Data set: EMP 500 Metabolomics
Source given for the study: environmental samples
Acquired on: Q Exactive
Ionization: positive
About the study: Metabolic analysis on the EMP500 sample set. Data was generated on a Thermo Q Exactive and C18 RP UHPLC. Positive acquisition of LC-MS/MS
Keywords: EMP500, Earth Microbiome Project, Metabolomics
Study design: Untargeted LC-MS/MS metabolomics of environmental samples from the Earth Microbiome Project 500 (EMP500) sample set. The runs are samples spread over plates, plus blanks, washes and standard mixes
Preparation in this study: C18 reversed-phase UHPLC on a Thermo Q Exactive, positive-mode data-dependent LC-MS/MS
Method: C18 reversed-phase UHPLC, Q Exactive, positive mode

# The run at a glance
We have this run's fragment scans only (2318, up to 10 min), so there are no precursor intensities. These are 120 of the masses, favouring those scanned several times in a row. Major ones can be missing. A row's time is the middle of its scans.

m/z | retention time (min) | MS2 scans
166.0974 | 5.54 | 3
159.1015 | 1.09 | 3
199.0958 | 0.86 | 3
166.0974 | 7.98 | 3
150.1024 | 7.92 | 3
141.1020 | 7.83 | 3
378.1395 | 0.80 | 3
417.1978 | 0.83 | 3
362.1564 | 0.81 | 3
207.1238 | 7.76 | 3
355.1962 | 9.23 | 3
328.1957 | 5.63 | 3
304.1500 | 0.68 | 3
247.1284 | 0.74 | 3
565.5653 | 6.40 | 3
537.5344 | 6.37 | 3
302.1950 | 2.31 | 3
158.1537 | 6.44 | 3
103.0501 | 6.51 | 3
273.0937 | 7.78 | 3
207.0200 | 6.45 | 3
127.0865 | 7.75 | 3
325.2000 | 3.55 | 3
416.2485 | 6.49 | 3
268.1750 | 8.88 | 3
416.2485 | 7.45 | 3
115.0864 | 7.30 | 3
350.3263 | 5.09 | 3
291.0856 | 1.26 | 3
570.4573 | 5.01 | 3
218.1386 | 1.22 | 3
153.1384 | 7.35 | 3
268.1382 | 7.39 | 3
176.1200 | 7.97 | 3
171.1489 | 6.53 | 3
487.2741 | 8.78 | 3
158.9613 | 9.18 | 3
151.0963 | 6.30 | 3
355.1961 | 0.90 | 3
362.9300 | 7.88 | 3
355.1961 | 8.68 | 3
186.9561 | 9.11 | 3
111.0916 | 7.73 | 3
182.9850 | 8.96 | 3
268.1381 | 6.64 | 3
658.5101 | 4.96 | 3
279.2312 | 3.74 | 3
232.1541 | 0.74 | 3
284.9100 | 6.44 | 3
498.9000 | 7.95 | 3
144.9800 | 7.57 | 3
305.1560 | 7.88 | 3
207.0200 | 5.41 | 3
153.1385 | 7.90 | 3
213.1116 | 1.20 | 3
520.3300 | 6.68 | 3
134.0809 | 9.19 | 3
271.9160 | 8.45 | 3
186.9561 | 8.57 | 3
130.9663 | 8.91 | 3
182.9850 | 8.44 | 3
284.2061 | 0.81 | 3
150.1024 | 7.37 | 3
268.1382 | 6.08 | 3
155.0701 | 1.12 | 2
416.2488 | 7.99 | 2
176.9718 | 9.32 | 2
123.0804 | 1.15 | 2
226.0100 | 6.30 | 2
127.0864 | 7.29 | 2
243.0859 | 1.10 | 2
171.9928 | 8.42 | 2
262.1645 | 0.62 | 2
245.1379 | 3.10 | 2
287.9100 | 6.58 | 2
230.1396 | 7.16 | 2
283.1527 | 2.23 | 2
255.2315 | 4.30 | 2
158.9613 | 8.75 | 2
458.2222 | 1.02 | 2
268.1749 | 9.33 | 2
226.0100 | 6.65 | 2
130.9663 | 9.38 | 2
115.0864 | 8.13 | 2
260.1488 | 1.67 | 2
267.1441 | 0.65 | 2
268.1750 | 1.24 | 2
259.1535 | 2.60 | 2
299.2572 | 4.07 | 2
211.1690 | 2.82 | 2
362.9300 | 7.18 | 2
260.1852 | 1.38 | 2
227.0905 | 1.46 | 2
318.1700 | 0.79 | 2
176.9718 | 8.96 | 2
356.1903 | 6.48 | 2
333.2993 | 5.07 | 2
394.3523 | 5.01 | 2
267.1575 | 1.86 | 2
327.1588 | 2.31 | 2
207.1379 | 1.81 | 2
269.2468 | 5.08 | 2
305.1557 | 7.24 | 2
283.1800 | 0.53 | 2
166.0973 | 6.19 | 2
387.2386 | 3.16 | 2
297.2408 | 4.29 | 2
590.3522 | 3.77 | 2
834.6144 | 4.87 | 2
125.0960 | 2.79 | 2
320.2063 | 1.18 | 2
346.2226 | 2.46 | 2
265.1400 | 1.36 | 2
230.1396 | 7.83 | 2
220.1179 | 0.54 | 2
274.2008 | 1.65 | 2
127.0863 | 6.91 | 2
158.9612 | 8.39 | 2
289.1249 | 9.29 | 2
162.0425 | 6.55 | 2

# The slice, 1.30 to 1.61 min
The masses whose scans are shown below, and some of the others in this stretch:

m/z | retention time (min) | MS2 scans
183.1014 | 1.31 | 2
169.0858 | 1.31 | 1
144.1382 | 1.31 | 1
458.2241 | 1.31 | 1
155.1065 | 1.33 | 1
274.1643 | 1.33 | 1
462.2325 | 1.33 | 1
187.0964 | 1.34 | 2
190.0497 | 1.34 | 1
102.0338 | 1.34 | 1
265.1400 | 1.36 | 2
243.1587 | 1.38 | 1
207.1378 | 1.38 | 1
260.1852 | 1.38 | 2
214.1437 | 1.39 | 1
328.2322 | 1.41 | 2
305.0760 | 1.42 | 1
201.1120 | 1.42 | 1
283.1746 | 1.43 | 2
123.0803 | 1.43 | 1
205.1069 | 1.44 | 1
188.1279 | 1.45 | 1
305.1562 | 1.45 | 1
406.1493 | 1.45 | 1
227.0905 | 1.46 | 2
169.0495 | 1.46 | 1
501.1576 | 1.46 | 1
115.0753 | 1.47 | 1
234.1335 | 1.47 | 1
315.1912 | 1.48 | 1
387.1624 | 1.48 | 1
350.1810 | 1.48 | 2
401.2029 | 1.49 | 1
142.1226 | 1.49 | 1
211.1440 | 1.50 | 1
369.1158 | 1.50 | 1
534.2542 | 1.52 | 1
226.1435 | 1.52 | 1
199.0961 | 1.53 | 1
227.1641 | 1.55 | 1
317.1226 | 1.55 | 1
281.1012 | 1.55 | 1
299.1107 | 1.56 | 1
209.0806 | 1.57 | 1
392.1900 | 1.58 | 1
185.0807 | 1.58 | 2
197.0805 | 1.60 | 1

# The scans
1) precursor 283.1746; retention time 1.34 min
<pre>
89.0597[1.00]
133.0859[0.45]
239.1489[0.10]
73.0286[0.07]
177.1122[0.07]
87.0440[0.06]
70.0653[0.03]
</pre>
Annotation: Hexaethylene glycol, C12H26O7, [M+H]+, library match (level 2). SMILES OCCOCCOCCOCCOCCOCCO. Belongs to Organic oxygen compounds / Organooxygen compounds.
Annotated peaks: 239.1489 C10H23O6+ loss of C2H4O; 177.1122 C8H17O4+ (piece *CCOCCOCCOCCO); 133.0859 C6H13O3+ (piece *CCOCCOCCO); 89.0597 C4H9O2+ (piece *CCOCCO); 87.0440 C4H7O2+

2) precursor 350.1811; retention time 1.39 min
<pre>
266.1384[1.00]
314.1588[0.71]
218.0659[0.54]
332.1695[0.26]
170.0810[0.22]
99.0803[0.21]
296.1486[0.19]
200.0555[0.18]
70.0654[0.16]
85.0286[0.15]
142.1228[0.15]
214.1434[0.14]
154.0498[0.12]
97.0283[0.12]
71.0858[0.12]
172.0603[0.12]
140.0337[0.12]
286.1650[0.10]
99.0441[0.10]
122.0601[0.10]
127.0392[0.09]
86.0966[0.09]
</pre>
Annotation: Ion C15H28NO8+, likely [M+H]+ of C15H27NO8; structure open. Estimated probability 0.97.
Annotated peaks: 332.1695 C15H26NO7+ loss of H2O; 314.1588 C15H24NO6+ loss of 2 H2O; 296.1486 C15H22NO5+ loss of 3 H2O; 286.1650 C14H24NO5+ loss of CH2O2 + H2O; 266.1384 C14H20NO4+; 218.0659 C8H12NO6+; 214.1434 C11H20NO3+; 172.0603 C7H10NO4+; 170.0810 C8H12NO3+; 154.0498 C7H8NO3+; 142.1228 C8H16NO+; 140.0337 C6H6NO3+; 127.0392 C6H7O3+; 122.0601 C7H8NO+; 99.0803 C6H11O+; 99.0441 C5H7O2+; 97.0283 C5H5O2+; 86.0966 C5H12N+; 85.0286 C4H5O2+; 71.0858 C5H11+; 70.0654 C4H8N+

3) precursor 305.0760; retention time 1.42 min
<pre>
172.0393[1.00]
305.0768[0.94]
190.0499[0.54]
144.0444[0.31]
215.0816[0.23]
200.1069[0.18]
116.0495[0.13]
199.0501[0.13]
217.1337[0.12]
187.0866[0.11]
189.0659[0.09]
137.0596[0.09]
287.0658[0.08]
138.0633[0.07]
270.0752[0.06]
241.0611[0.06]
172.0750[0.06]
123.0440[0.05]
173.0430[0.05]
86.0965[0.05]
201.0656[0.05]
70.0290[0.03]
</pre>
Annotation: Ion C14H13N2O6+, likely [M+H]+ of C14H12N2O6; structure open. Estimated probability 0.97. Likely class: Carboxylic acids and derivatives.
Possible structures for C14H12N2O6 [M+H]+ (probability): 2-(2-oxo-1,2-dihydroquinoline-4-carboxamido)succinic acid, O=C(O)CC(NC(=O)c1cc(O)nc2ccccc12)C(=O)O (17%); other (83%)
Annotated peaks: 305.0768 C14H13N2O6+ precursor; 287.0658 C14H11N2O5+ loss of H2O; 241.0611 C13H9N2O3+ loss of CH2O2 + H2O; 215.0816 C12H11N2O2+ loss of C2H2O4; 201.0656 C11H9N2O2+; 199.0501 C11H7N2O2+; 190.0499 C10H8NO3+; 189.0659 C10H9N2O2+; 187.0866 C11H11N2O+; 172.0750 C11H10NO+; 172.0393 C10H6NO2+; 144.0444 C9H6NO+; 137.0596 C8H9O2+; 123.0440 C7H7O2+; 116.0495 C8H6N+

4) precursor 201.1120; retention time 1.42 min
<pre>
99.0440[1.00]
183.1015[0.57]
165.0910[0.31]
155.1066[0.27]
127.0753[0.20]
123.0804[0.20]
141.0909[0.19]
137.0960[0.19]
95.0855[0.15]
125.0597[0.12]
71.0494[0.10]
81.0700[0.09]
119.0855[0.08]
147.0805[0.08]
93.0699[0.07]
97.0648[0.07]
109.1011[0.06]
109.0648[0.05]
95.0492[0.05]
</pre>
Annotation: The ion is C10H17O4+. Possibly formed in the source. Estimated probability 1.00.
Annotated peaks: 183.1015 C10H15O3+ loss of H2O; 165.0910 C10H13O2+ loss of 2 H2O; 155.1066 C9H15O2+ loss of CH2O2; 147.0805 C10H11O+ loss of 3 H2O; 141.0909 C8H13O2+ loss of C2H4O2; 137.0960 C9H13O+ loss of CH2O2 + H2O; 127.0753 C7H11O2+ loss of C3H6O2; 125.0597 C7H9O2+ loss of C3H8O2; 123.0804 C8H11O+ loss of C2H6O3; 119.0855 C9H11+; 109.1011 C8H13+ loss of C2H4O4; 109.0648 C7H9O+ loss of C3H8O3; 99.0440 C5H7O2+; 97.0648 C6H9O+; 95.0855 C7H11+; 95.0492 C6H7O+; 93.0699 C7H9+; 81.0700 C6H9+; 71.0494 C4H7O+

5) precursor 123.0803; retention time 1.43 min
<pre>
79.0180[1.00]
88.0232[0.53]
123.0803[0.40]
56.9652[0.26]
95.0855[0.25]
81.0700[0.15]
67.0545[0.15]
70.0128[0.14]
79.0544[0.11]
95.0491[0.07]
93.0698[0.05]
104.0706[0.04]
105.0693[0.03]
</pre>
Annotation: The ion is C8H11O+. Possibly formed in the source. Estimated probability 1.00.
Annotated peaks: 123.0803 C8H11O+ precursor; 95.0855 C7H11+ loss of CO; 95.0491 C6H7O+ loss of C2H4; 93.0698 C7H9+ loss of CH2O; 81.0700 C6H9+ loss of C2H2O; 79.0544 C6H7+ loss of C2H4O; 79.0180 C5H3O+ loss of C3H8; 67.0545 C5H7+ loss of C3H4O

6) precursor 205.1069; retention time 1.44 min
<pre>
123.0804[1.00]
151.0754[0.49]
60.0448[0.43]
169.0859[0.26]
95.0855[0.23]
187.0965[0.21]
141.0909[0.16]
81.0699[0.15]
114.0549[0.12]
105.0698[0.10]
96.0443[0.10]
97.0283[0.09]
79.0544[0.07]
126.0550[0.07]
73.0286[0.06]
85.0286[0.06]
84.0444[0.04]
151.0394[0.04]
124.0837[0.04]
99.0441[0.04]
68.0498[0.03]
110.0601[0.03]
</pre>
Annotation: Ion C9H17O5+, likely [M+H]+ of C9H16O5; structure open. Estimated probability 0.94.
Possible structures for C9H16O5 [M+H]+ (probability): 4-hydroxynonanedioic acid, O=C(O)CCCCC(O)CCC(=O)O (15%); 3-hydroxynonanedioic acid, O=C(O)CCCCCC(O)CC(=O)O (in silico) (8%); 2-hydroxynonanedioic acid, O=C(O)CCCCCCC(O)C(=O)O (7%); other (70%)
Annotated peaks: 187.0965 C9H15O4+ loss of H2O; 169.0859 C9H13O3+ loss of 2 H2O; 151.0754 C9H11O2+ loss of 3 H2O; 141.0909 C8H13O2+ loss of CH2O2 + H2O; 123.0804 C8H11O+; 105.0698 C8H9+; 97.0283 C5H5O2+; 95.0855 C7H11+; 85.0286 C4H5O2+; 81.0699 C6H9+; 79.0544 C6H7+; 73.0286 C3H5O2+

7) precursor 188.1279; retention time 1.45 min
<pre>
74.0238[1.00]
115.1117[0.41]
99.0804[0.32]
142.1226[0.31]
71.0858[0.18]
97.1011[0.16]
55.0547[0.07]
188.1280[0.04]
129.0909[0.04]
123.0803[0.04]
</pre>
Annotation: The ion is C9H18NO3+. Estimated probability 1.00. Likely class: Carboxylic acids and derivatives.
Annotated peaks: 188.1280 C9H18NO3+ precursor; 142.1226 C8H16NO+ loss of CH2O2; 115.1117 C7H15O+ loss of C2H3NO2; 99.0804 C6H11O+ loss of C3H7NO2; 97.1011 C7H13+ loss of C2H5NO3; 74.0238 C2H4NO2+; 71.0858 C5H11+; 55.0547 C4H7+

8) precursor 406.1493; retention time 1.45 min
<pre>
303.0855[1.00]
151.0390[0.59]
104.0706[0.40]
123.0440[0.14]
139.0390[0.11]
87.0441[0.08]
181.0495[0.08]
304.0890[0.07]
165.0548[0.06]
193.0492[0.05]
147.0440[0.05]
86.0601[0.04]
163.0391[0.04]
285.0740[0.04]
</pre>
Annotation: Ion C20H24NO8+, likely [M+H]+ of C20H23NO8; structure open. Estimated probability 0.95. Likely class: Flavonoids.
Possible structures for C20H23NO8 [M+H]+ (probability): O=C(O)CCCNCc1c(O)cc(O)c2c1OC(c1ccc(O)c(O)c1)C(O)C2 (in silico) (20%); other (80%)
Annotated peaks: 303.0855 C16H15O6+; 193.0492 C10H9O4+; 181.0495 C9H9O4+; 165.0548 C9H9O3+; 163.0391 C9H7O3+; 151.0390 C8H7O3+; 147.0440 C9H7O2+; 139.0390 C7H7O3+; 123.0440 C7H7O2+; 104.0706 C4H10NO2+; 87.0441 C4H7O2+; 86.0601 C4H8NO+

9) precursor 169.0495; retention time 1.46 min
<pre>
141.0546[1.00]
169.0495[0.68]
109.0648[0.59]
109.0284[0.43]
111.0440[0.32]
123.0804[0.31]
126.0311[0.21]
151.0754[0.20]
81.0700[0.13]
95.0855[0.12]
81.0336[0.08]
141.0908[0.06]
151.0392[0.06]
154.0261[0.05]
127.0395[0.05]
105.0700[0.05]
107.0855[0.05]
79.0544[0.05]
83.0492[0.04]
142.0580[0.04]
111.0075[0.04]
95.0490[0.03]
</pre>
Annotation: The ion is C8H9O4+. Estimated probability 1.00.
Annotated peaks: 169.0495 C8H9O4+ precursor; 151.0392 C8H7O3+ loss of H2O; 141.0546 C7H9O3+ loss of CO; 127.0395 C6H7O3+ loss of C2H2O; 126.0311 C6H6O3+•; 111.0440 C6H7O2+ loss of C2H2O2; 109.0284 C6H5O2+ loss of C2H4O2; 83.0492 C5H7O+ loss of C3H2O3; 81.0700 C6H9+ loss of C2O4; 81.0336 C5H5O+ loss of C3H4O3; 79.0544 C6H7+ loss of C2H2O4

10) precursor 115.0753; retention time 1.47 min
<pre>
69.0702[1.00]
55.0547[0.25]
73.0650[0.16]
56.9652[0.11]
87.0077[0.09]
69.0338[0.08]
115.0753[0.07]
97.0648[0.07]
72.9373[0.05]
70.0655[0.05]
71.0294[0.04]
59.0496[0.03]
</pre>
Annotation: Ion C6H11O2+, likely [M+H]+ of C6H10O2; structure open. Estimated probability 0.96. Likely class: Lactones.
Annotated peaks: 115.0753 C6H11O2+ precursor; 97.0648 C6H9O+ loss of H2O; 73.0650 C4H9O+ loss of C2H2O; 69.0702 C5H9+ loss of CH2O2; 69.0338 C4H5O+ loss of C2H6O; 55.0547 C4H7+ loss of C2H4O2

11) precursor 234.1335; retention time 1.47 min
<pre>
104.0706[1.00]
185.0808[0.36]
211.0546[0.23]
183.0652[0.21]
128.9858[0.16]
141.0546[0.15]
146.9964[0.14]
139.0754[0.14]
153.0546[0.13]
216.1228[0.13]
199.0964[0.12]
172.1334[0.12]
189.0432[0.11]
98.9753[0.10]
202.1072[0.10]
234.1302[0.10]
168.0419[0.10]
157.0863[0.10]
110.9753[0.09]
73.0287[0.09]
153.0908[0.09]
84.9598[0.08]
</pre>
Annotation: The ion is C10H20NO5+. Estimated probability 0.98.
Possible structures for C10H19NO5 [M+H]+ (probability): Hopantenic acid, CC(C)(CO)C(O)C(=O)NCCCC(=O)O (26%); Methyl pantothenate, COC(=O)CCNC(=O)C(O)C(C)(C)CO (12%); other (62%)
Annotated peaks: 216.1228 C10H18NO4+ loss of H2O; 202.1072 C9H16NO4+ loss of CH4O; 199.0964 C10H15O4+ loss of H2O + NH3; 185.0808 C9H13O4+; 172.1334 C9H18NO2+ loss of CH2O3; 157.0863 C8H13O3+ loss of C2H7NO2; 153.0908 C9H13O2+; 153.0546 C8H9O3+; 141.0546 C7H9O3+; 139.0754 C8H11O2+; 104.0706 C4H10NO2+; 73.0287 C3H5O2+

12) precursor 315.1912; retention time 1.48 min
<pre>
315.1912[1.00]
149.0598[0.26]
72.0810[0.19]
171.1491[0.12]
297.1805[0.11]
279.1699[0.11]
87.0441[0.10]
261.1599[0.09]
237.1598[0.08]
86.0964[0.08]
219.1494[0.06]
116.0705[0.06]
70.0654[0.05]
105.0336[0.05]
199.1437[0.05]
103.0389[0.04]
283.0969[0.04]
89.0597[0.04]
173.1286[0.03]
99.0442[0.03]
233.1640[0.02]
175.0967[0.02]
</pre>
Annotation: Ion formula probably C15H27N2O5+. Estimated probability 0.58.
Annotated peaks: 315.1912 C15H27N2O5+ precursor; 297.1805 C15H25N2O4+ loss of H2O; 279.1699 C15H23N2O3+ loss of 2 H2O; 261.1599 C15H21N2O2+ loss of 3 H2O; 237.1598 C13H21N2O2+ loss of C2H6O3; 233.1640 C14H21N2O+; 219.1494 C13H19N2O+; 199.1437 C10H19N2O2+; 175.0967 C8H15O4+; 173.1286 C8H17N2O2+; 171.1491 C9H19N2O+; 149.0598 C9H9O2+; 116.0705 C5H10NO2+; 105.0336 C7H5O+; 103.0389 C4H7O3+; 99.0442 C5H7O2+; 89.0597 C4H9O2+; 87.0441 C4H7O2+; 86.0964 C5H12N+; 72.0810 C4H10N+; 70.0654 C4H8N+

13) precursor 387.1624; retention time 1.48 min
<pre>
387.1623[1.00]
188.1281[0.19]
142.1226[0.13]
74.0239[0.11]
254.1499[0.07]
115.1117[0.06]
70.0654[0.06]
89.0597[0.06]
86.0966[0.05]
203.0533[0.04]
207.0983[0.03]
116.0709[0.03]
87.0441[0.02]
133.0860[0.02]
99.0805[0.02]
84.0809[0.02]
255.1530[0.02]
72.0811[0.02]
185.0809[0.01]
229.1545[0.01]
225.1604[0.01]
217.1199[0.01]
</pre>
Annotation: Losses from the precursor: C6H12O6 to 207.0983. Low-mass fragments fit 142.1226 C8H16NO+, 133.0860 C6H13O3+, 116.0709 C5H10NO2+, 115.1117 C7H15O+, 99.0805 C6H11O+, 89.0597 C4H9O2+, 87.0441 C4H7O2+, 86.0966 C5H12N+, 84.0809 C5H10N+, 74.0239 C2H4NO2+, 72.0811 C4H10N+, 70.0654 C4H8N+. Commonly read as 89.0597 (polyethylene glycol unit), 86.0966 (leucine or isoleucine immonium), 70.0654 (proline immonium), though other structures fit.

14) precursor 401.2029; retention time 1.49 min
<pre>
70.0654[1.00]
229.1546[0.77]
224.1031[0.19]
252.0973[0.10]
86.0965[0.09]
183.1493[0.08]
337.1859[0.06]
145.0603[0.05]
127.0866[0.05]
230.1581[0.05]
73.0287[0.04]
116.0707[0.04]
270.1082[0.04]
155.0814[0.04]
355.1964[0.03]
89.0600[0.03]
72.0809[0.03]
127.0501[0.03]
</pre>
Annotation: Ion C17H29N4O7+, likely [M+H]+ of C17H28N4O7; structure open. Estimated probability 0.99. Likely class: Polypeptides.
Possible structures for C17H28N4O7 [M+H]+ (probability): CCC(C)C(NC(=O)C1CCCN1C(=O)CNC(=O)C(N)CC(=O)O)C(=O)O (in silico) (9%); CC(C)CC(NC(=O)C1CCCN1C(=O)CNC(=O)C(N)CC(=O)O)C(=O)O (in silico) (4%); other (87%)
Annotated peaks: 337.1859 C16H25N4O4+ loss of CH2O2 + H2O; 252.0973 C11H14N3O4+; 229.1546 C11H21N2O3+; 224.1031 C10H14N3O3+; 183.1493 C10H19N2O+; 145.0603 C5H9N2O3+; 127.0866 C6H11N2O+; 86.0965 C5H12N+; 73.0287 C3H5O2+; 70.0654 C4H8N+

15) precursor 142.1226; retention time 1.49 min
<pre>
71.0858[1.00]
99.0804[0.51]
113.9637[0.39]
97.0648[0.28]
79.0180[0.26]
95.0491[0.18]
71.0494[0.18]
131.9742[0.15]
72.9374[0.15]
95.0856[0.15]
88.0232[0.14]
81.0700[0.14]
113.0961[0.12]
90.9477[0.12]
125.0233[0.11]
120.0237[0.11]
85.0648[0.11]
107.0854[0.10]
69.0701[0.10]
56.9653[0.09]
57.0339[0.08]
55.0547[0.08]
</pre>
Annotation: The ion is C8H16NO+. Estimated probability 0.99.
Annotated peaks: 113.0961 C7H13O+ loss of CH3N; 107.0854 C8H11+ loss of H2O + NH3; 99.0804 C6H11O+ loss of C2H5N; 97.0648 C6H9O+ loss of C2H7N; 95.0856 C7H11+ loss of CH5NO; 85.0648 C5H9O+ loss of C3H7N; 81.0700 C6H9+ loss of C2H7NO; 71.0858 C5H11+ loss of C3H5NO; 71.0494 C4H7O+ loss of C4H9N; 69.0701 C5H9+ loss of C3H7NO; 57.0339 C3H5O+ loss of C5H11N; 55.0547 C4H7+ loss of C4H9NO

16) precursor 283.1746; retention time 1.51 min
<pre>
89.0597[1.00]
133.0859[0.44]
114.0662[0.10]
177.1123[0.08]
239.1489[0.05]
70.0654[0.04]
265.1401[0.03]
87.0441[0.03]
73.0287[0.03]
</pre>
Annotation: Hexaethylene glycol, C12H26O7, [M+H]+, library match (level 2). SMILES OCCOCCOCCOCCOCCOCCO. Belongs to Organic oxygen compounds / Organooxygen compounds.
Annotated peaks: 239.1489 C10H23O6+ loss of C2H4O; 177.1123 C8H17O4+ (piece *CCOCCOCCOCCO); 133.0859 C6H13O3+ (piece *CCOCCOCCO); 89.0597 C4H9O2+ (piece *CCOCCO); 87.0441 C4H7O2+

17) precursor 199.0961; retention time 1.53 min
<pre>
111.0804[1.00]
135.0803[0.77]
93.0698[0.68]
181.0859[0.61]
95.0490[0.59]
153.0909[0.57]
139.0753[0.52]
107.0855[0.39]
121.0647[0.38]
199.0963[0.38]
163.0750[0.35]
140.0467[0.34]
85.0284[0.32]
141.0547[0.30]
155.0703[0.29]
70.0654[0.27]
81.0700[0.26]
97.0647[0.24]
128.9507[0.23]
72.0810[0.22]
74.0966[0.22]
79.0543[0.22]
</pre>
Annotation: Formula only (level 4): ion C10H15O4+; adduct uncertain.
Annotated peaks: 199.0963 C10H15O4+ precursor; 181.0859 C10H13O3+ loss of H2O; 163.0750 C10H11O2+ loss of 2 H2O; 155.0703 C8H11O3+ loss of C2H4O; 153.0909 C9H13O2+ loss of CH2O2; 141.0547 C7H9O3+ loss of C3H6O; 140.0467 C7H8O3+•; 139.0753 C8H11O2+ loss of C2H4O2; 135.0803 C9H11O+ loss of CH2O2 + H2O; 121.0647 C8H9O+ loss of C2H6O3; 111.0804 C7H11O+ loss of C3H4O3; 107.0855 C8H11+ loss of C2H4O4; 97.0647 C6H9O+; 95.0490 C6H7O+; 93.0698 C7H9+; 85.0284 C4H5O2+; 81.0700 C6H9+; 79.0543 C6H7+

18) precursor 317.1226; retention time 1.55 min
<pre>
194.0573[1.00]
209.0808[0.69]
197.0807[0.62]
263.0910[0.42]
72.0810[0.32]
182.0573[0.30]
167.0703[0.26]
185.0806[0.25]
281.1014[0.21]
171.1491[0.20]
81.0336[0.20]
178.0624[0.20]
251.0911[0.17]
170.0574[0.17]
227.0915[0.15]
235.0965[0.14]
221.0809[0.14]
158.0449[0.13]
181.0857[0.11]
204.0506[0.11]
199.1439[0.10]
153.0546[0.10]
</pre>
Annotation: Ion C14H21O8+, likely [M+H]+ of C14H20O8; structure open. Estimated probability 0.95.
Annotated peaks: 281.1014 C14H17O6+ loss of 2 H2O; 263.0910 C14H15O5+ loss of 3 H2O; 251.0911 C13H15O5+; 235.0965 C13H15O4+; 227.0915 C11H15O5+ loss of C3H6O3; 221.0809 C12H13O4+; 209.0808 C11H13O4+; 197.0807 C10H13O4+; 194.0573 C10H10O4+•; 185.0806 C9H13O4+; 182.0573 C9H10O4+•; 181.0857 C10H13O3+; 178.0624 C10H10O3+•; 170.0574 C8H10O4+•; 167.0703 C9H11O3+; 153.0546 C8H9O3+; 81.0336 C5H5O+

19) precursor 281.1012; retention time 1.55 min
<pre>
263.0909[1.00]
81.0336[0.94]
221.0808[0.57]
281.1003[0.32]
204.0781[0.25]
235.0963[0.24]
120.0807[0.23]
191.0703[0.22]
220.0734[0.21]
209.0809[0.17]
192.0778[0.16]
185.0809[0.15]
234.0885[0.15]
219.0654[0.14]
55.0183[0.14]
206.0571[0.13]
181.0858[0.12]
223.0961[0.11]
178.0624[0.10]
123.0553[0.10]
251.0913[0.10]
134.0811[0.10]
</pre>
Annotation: Appears at about the same time as scan 18, and together they fit one molecule, C14H20O8, as [M+H]+ there and [M+H-2H2O]+ here. So this ion is probably C14H17O6+.
Annotated peaks: 281.1003 C14H17O6+ precursor; 263.0909 C14H15O5+ loss of H2O; 251.0913 C13H15O5+ loss of CH2O; 235.0963 C13H15O4+ loss of CH2O2; 234.0885 C13H14O4+•; 223.0961 C12H15O4+ loss of C2H2O2; 221.0808 C12H13O4+ loss of C2H4O2; 220.0734 C12H12O4+•; 219.0654 C12H11O4+ loss of C2H6O2; 209.0809 C11H13O4+ loss of C3H4O2; 206.0571 C11H10O4+•; 204.0781 C12H12O3+•; 192.0778 C11H12O3+•; 191.0703 C11H11O3+ loss of C3H6O3; 185.0809 C9H13O4+ loss of C5H4O2; 181.0858 C10H13O3+; 178.0624 C10H10O3+•; 81.0336 C5H5O+; 55.0183 C3H3O+

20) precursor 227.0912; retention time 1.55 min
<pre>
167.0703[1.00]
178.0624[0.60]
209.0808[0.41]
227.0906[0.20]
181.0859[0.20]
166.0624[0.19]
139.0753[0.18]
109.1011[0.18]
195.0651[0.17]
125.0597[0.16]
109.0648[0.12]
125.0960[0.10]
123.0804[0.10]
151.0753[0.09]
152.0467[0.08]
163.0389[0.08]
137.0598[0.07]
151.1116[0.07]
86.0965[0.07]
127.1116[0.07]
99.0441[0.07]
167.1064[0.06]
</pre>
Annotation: The ion is C11H15O5+. Estimated probability 1.00.
Annotated peaks: 227.0906 C11H15O5+ precursor; 209.0808 C11H13O4+ loss of H2O; 195.0651 C10H11O4+ loss of CH4O; 181.0859 C10H13O3+ loss of CH2O2; 178.0624 C10H10O3+•; 167.0703 C9H11O3+ loss of C2H4O2; 166.0624 C9H10O3+•; 163.0389 C9H7O3+; 151.0753 C9H11O2+ loss of C2H4O3; 139.0753 C8H11O2+ loss of C3H4O3; 137.0598 C8H9O2+ loss of C3H6O3; 127.1116 C8H15O+ loss of C3O4; 125.0960 C8H13O+; 125.0597 C7H9O2+; 123.0804 C8H11O+; 109.1011 C8H13+; 109.0648 C7H9O+; 99.0441 C5H7O2+

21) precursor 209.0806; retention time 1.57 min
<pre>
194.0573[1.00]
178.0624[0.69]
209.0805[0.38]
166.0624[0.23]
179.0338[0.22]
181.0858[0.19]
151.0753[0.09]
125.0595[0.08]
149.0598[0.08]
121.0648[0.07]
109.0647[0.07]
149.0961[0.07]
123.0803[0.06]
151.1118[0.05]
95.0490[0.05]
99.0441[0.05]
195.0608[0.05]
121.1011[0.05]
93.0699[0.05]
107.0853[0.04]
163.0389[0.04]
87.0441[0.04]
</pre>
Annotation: Ion formula probably C11H13O4+. Estimated probability 0.88.
Annotated peaks: 209.0805 C11H13O4+ precursor; 194.0573 C10H10O4+•; 181.0858 C10H13O3+ loss of CO; 179.0338 C9H7O4+ loss of C2H6; 178.0624 C10H10O3+•; 166.0624 C9H10O3+•; 163.0389 C9H7O3+ loss of C2H6O; 151.0753 C9H11O2+ loss of C2H2O2; 149.0598 C9H9O2+ loss of C2H4O2; 125.0595 C7H9O2+ loss of C4H4O2; 123.0803 C8H11O+ loss of C3H2O3; 121.1011 C9H13+ loss of C2O4; 121.0648 C8H9O+ loss of C3H4O3; 109.0647 C7H9O+; 107.0853 C8H11+; 99.0441 C5H7O2+; 95.0490 C6H7O+; 93.0699 C7H9+; 87.0441 C4H7O2+

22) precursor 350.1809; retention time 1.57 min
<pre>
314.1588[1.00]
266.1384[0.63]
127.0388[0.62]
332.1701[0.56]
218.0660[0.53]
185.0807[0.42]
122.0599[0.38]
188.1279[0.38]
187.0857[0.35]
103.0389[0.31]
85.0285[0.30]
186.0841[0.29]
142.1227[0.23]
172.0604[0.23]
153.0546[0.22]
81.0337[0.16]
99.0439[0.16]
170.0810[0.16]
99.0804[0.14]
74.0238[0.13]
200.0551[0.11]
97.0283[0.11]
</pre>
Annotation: Ion C15H28NO8+, likely [M+H]+ of C15H27NO8; structure open. Estimated probability 0.95.
Annotated peaks: 332.1701 C15H26NO7+ loss of H2O; 314.1588 C15H24NO6+ loss of 2 H2O; 266.1384 C14H20NO4+; 218.0660 C8H12NO6+; 188.1279 C9H18NO3+; 185.0807 C9H13O4+; 172.0604 C7H10NO4+; 170.0810 C8H12NO3+; 153.0546 C8H9O3+; 142.1227 C8H16NO+; 127.0388 C6H7O3+; 122.0599 C7H8NO+; 103.0389 C4H7O3+; 99.0804 C6H11O+; 99.0439 C5H7O2+; 97.0283 C5H5O2+; 85.0285 C4H5O2+; 81.0337 C5H5O+; 74.0238 C2H4NO2+

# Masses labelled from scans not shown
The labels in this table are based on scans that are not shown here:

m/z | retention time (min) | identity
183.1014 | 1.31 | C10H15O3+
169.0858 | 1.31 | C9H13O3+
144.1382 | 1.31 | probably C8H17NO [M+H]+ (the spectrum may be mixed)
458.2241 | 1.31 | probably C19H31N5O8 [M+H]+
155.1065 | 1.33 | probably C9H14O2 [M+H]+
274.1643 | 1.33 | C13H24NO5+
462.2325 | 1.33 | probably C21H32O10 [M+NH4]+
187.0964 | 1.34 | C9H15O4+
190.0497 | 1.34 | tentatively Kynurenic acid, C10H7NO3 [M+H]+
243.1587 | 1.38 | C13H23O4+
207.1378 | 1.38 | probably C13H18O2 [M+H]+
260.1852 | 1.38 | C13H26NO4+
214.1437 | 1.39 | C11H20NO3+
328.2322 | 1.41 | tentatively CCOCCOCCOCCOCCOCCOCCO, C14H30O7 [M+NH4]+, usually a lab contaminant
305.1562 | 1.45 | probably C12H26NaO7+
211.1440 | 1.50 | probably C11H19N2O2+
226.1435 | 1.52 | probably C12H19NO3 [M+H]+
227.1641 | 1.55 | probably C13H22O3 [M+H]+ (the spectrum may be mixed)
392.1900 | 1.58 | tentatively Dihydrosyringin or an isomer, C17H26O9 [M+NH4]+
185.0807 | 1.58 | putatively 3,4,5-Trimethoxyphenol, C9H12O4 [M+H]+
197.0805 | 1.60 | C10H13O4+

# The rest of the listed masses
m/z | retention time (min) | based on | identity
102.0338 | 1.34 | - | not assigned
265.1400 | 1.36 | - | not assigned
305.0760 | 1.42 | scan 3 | probably C14H12N2O6 [M+H]+
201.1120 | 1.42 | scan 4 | C10H17O4+
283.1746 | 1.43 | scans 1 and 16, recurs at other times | putatively Hexaethylene glycol, C12H26O7 [M+H]+, usually a lab contaminant (perhaps background, or a peak's tail)
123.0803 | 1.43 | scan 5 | C8H11O+
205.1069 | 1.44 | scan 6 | probably C9H16O5 [M+H]+
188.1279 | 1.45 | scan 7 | C9H18NO3+
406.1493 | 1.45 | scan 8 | probably C20H23NO8 [M+H]+
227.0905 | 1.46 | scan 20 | C11H15O5+
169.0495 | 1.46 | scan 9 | C8H9O4+
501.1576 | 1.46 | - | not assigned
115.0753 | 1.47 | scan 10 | probably C6H10O2 [M+H]+
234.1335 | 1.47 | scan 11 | C10H20NO5+
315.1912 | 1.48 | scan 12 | tentatively C15H27N2O5+
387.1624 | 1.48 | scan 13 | not assigned
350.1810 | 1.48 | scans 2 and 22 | probably C15H27NO8 [M+H]+
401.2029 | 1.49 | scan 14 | probably C17H28N4O7 [M+H]+
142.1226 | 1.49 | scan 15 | C8H16NO+
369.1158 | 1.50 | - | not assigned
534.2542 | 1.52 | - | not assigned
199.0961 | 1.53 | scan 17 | C10H15O4+
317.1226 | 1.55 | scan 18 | probably C14H20O8 [M+H]+
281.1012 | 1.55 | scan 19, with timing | probably [M+H-2H2O]+ of the molecule that gives 317.1226 (C14H20O8)
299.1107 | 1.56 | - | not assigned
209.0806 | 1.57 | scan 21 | tentatively C11H13O4+

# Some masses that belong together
- At 1.55 min, 2 masses probably come from one molecule, C14H20O8: 317.1226 [M+H]+ and 281.1012 [M+H-2H2O]+.